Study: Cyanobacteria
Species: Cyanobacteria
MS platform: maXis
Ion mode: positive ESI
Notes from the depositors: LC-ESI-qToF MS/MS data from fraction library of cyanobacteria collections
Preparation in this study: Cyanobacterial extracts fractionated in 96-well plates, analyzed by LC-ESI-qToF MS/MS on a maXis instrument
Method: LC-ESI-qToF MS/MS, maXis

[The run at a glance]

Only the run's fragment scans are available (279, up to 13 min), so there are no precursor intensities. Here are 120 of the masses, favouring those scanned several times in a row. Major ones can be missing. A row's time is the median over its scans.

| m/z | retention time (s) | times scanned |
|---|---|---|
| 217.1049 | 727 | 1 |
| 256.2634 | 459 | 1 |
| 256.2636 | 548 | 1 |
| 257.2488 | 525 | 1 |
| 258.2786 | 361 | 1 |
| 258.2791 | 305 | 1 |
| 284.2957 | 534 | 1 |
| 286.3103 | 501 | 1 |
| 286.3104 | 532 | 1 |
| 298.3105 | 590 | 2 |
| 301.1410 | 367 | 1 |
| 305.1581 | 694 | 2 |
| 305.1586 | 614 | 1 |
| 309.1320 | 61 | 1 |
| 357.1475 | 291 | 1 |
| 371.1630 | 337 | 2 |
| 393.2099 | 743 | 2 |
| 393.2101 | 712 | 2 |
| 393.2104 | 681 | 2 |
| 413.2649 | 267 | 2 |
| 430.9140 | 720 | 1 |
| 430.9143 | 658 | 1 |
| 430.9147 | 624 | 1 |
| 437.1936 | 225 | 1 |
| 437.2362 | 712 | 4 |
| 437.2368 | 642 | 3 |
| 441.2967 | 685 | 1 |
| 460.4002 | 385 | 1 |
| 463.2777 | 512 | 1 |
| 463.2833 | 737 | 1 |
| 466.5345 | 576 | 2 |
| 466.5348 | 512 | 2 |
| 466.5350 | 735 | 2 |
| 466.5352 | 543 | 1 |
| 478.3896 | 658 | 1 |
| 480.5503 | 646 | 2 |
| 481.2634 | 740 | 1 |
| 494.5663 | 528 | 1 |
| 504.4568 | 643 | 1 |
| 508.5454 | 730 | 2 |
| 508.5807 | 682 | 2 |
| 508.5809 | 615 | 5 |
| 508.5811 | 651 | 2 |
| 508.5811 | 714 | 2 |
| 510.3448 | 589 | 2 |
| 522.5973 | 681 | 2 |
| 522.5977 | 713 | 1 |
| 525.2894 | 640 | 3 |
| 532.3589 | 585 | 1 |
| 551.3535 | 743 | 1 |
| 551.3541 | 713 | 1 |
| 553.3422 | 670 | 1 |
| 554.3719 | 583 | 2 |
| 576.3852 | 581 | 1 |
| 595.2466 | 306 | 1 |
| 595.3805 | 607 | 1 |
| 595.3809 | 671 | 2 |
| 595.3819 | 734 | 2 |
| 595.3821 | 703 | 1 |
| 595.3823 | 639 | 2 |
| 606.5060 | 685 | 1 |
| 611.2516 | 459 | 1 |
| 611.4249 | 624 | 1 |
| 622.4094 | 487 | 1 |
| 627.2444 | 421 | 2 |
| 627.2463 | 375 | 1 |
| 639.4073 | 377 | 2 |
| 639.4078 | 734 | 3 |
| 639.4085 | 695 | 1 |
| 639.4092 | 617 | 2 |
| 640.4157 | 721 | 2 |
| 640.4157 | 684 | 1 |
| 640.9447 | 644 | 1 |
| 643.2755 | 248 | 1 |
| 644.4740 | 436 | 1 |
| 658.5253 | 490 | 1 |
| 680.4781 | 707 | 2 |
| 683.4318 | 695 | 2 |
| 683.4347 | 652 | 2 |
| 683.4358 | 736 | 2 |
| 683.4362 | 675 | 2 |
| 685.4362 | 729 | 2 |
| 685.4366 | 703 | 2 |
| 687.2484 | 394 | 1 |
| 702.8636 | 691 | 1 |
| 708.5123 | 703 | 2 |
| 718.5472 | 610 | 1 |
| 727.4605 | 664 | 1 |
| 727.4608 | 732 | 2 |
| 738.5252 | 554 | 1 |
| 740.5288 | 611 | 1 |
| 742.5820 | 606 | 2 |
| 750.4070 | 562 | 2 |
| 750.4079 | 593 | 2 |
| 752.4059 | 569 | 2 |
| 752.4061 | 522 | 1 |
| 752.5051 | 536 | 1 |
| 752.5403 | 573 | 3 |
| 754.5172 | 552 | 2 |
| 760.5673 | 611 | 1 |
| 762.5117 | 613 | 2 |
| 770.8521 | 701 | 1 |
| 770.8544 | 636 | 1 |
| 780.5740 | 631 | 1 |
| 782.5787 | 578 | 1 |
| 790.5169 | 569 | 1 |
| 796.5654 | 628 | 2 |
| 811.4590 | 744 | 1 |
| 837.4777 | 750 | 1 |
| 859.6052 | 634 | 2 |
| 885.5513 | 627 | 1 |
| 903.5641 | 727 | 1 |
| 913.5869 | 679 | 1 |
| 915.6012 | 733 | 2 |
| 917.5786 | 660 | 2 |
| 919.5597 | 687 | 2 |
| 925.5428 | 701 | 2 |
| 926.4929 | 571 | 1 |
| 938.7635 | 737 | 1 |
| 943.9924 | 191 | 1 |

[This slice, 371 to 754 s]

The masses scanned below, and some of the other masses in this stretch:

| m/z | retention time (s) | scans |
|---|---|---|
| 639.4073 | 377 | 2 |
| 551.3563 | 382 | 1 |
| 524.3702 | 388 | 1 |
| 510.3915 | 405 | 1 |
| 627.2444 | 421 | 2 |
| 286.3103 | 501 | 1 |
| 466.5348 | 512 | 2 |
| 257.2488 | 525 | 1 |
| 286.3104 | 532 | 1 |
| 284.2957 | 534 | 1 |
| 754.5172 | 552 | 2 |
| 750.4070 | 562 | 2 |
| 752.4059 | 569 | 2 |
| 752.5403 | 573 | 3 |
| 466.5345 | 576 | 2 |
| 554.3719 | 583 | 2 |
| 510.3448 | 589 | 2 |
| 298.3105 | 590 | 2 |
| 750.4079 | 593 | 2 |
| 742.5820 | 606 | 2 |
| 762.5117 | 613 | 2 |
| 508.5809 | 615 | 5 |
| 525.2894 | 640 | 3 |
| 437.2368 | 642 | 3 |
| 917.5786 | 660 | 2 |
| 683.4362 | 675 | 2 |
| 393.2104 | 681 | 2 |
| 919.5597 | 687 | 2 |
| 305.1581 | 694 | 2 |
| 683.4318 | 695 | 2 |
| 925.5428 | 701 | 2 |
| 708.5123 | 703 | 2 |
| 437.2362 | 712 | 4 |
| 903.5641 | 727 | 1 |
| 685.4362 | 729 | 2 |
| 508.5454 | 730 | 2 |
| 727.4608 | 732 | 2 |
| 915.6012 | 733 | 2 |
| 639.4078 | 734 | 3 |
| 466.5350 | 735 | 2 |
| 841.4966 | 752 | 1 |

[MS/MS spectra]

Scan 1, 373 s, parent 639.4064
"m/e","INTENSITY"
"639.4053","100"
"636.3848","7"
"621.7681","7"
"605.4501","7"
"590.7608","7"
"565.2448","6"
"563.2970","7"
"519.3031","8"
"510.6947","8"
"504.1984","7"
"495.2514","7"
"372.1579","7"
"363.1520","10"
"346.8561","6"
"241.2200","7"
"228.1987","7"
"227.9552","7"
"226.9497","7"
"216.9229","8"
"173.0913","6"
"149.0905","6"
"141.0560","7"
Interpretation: Best ion formula, uncertain: C33H60NaO10+. This ion alone may not settle the call.

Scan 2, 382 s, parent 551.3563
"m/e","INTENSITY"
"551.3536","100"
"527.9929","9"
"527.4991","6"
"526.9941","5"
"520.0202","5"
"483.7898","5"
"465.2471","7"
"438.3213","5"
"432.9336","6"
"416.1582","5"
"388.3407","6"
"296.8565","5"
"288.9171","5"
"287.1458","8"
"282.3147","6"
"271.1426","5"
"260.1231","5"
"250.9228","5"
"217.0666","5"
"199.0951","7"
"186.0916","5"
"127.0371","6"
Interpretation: Best ion formula, uncertain: C29H52NaO8+. This ion alone may not settle the call.

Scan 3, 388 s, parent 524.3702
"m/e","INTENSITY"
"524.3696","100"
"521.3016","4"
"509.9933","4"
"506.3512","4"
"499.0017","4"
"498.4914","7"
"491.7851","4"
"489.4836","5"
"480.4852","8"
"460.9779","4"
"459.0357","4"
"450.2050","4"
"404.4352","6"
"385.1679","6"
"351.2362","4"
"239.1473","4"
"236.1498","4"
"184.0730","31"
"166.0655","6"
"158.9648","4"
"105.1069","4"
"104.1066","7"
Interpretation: Best ion formula, uncertain: C26H55NO7P+.

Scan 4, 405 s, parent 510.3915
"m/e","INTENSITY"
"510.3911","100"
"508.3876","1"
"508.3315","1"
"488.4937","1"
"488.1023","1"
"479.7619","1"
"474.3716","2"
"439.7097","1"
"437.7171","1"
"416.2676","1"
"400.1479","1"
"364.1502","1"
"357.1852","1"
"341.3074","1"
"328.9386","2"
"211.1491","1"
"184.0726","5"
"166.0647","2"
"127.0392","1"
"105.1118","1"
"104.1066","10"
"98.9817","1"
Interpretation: A weak lead: LPC O-18:0, C26H56NO6P, [M+H]+.

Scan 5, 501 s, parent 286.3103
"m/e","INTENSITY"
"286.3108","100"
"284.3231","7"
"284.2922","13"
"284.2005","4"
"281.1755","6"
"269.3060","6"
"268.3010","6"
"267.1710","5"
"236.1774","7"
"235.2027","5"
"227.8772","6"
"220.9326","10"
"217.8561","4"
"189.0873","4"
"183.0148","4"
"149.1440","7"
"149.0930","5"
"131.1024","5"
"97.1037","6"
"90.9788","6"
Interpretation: Best ion formula, uncertain: C18H40NO+.

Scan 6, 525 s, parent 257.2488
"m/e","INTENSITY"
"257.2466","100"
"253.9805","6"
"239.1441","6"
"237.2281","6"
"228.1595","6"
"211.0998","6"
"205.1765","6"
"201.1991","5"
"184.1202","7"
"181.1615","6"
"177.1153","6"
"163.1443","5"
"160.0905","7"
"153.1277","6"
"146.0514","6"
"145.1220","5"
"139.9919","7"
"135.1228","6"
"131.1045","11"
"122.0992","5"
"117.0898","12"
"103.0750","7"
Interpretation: Best ion formula, uncertain: C16H33O2+.

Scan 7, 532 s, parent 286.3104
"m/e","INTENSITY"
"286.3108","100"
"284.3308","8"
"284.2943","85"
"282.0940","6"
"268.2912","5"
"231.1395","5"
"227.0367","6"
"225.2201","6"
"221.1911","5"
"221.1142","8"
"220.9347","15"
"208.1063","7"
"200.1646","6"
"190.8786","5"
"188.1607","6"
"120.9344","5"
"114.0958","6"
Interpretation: Best ion formula, uncertain: C18H40NO+.

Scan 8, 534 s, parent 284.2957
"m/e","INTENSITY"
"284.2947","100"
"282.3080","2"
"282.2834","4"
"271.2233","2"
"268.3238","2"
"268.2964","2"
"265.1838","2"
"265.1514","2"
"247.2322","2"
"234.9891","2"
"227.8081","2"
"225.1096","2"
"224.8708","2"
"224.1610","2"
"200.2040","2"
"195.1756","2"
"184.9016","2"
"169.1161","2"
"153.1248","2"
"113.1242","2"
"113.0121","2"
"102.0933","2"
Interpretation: Best ion formula, uncertain: C18H38NO+. This scan alone may not settle the call.

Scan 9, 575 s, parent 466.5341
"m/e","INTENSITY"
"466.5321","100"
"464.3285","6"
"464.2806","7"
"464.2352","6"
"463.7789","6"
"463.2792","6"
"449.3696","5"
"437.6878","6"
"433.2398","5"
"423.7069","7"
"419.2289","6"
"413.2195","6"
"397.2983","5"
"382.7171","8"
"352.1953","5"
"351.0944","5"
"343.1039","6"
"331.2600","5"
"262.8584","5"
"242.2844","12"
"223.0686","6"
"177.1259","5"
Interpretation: Best ion formula, uncertain: C32H68N+. This scan alone may not settle the call.

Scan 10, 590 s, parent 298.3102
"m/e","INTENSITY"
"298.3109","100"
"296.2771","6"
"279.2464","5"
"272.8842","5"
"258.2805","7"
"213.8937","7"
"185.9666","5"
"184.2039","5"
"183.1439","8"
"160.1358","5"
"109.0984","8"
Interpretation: Best ion formula, uncertain: C19H40NO+.

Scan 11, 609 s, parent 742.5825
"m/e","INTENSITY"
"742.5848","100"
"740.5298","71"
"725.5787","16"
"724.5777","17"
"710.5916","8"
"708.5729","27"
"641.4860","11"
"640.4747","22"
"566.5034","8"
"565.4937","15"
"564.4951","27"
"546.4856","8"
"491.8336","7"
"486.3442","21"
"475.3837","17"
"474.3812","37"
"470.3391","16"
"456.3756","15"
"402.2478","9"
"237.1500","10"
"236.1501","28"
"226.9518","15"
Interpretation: Best ion formula, uncertain: C42H80NO9+.
Annotated peaks: 236.1501: C10H22NO5+ | 237.1500: C14H21O3+ | 402.2478: C20H36NO7+ | 474.3812: C26H52NO6+ | 486.3442: C26H48NO7+ | 546.4856: C35H64NO3+ (loss of C7H16O6) | 564.4951: C35H66NO4+ (loss of C7H14O5) | 565.4937: C39H65O2+ | 640.4747: C36H66NO8+ (loss of C6H14O) | 724.5777: C42H78NO8+ (loss of H2O) | 742.5848: C42H80NO9+ (precursor)

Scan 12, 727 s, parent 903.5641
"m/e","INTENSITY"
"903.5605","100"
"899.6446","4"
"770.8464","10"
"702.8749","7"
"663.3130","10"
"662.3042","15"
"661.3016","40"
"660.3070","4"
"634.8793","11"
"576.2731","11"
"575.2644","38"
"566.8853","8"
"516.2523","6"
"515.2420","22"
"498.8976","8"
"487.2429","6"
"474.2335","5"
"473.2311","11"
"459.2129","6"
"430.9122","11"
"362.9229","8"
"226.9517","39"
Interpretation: C55H75N4O7+; most likely C55H74N4O7 as [M+H]+. No structure assigned. Class: Tetrapyrroles and derivatives. This scan alone may not settle the call.
Chance of each structure for C55H74N4O7 [M+H]+: C=Cc1c(C)c2cc3nc(c4c5nc(cc6[nH]c(cc1[nH]2)c(C)c6CC)C(C)=C5C(=O)OC4(O)C(=O)OC)C(CCC(=O)OCC=C(C)CCCC(C)CCCC(C)CCCC(C)C)C3C, p=0.09 | CCC1=C(C)C2=NC1=CC1=C(C)C3=C(O)C(O)(C(=O)OC)C(=C4NC(=CC5=NC(=C2)C(C(C)=O)=C5C)C(C)C4CCC(=O)OCC=C(C)CCCC(C)CCCC(C)CCCC(C)C)C3=N1, p=0.03 | not listed, p=0.88
Annotated peaks: 575.2644: C35H35N4O4+ | 660.3070: C40H42N3O6+ | 661.3016: C39H41N4O6+ | 903.5605: C55H75N4O7+ (precursor)

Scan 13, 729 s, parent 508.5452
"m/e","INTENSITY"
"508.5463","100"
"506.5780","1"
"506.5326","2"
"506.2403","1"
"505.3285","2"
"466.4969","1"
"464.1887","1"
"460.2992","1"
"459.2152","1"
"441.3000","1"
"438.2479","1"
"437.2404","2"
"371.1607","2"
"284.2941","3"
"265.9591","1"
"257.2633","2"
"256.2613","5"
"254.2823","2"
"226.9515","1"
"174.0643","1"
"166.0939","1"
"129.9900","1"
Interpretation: Best ion formula, uncertain: C34H70NO+.

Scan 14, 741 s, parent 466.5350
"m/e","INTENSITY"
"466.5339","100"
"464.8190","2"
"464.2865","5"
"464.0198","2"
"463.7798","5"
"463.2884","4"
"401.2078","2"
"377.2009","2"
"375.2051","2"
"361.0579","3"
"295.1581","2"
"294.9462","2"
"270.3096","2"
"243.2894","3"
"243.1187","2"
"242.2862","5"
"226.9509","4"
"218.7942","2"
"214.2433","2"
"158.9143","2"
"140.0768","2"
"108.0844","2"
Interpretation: Best ion formula, uncertain: C32H68N+. This scan alone may not settle the call.

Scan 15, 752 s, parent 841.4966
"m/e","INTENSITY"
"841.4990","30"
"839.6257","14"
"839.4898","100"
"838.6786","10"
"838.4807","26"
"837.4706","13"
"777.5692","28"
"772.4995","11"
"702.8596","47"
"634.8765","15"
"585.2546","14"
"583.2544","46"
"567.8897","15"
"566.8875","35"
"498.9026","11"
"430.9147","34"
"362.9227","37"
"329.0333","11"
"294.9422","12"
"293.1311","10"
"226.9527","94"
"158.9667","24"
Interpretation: Best ion formula, uncertain: C46H72NaO12+. The selected precursor is its M+2 isotope peak.

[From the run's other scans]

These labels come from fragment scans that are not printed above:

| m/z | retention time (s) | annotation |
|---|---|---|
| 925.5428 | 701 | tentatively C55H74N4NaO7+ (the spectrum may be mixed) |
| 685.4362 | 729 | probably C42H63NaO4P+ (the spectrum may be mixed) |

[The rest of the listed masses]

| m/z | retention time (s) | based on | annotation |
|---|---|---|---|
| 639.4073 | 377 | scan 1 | tentatively C33H60NaO10+ |
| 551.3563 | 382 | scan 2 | tentatively C29H52NaO8+ |
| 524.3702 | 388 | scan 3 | tentatively C26H55NO7P+ |
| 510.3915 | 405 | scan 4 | tentatively LPC O-18:0, C26H56NO6P [M+H]+ |
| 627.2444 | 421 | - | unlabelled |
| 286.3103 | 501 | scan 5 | tentatively C18H40NO+ |
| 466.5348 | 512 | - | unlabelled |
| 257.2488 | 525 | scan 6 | tentatively C16H33O2+ |
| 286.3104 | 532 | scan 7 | tentatively C18H40NO+ |
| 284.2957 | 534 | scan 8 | tentatively C18H38NO+ |
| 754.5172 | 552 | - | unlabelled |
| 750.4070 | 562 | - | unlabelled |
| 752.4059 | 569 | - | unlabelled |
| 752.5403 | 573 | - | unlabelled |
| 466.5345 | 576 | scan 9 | tentatively C32H68N+ |
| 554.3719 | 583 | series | likely a PEG-type polymer or detergent, in a series 44.026 Da apart in neutral mass |
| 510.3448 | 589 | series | likely a PEG-type polymer or detergent, in a series 44.026 Da apart in neutral mass |
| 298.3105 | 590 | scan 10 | tentatively C19H40NO+ |
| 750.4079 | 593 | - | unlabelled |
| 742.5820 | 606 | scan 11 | tentatively C42H80NO9+ |
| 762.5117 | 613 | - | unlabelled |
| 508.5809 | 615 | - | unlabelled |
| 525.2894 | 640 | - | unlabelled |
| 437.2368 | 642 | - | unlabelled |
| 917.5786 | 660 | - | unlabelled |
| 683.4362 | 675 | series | likely a PEG-type polymer or detergent, in a series 44.026 Da apart in neutral mass |
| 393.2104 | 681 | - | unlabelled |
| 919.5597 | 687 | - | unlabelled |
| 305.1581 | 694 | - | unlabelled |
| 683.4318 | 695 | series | likely a PEG-type polymer or detergent, in a series 44.026 Da apart in neutral mass |
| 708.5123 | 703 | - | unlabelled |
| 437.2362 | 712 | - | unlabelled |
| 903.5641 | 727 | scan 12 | probably C55H74N4O7 [M+H]+ |
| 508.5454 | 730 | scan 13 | tentatively C34H70NO+ |
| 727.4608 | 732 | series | likely a PEG-type polymer or detergent, in a series 44.026 Da apart in neutral mass |
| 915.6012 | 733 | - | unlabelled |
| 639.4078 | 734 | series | likely a PEG-type polymer or detergent, in a series 44.026 Da apart in neutral mass |
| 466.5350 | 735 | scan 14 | tentatively C32H68N+ |
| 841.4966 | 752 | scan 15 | perhaps an isotope peak of C46H72NaO12+ |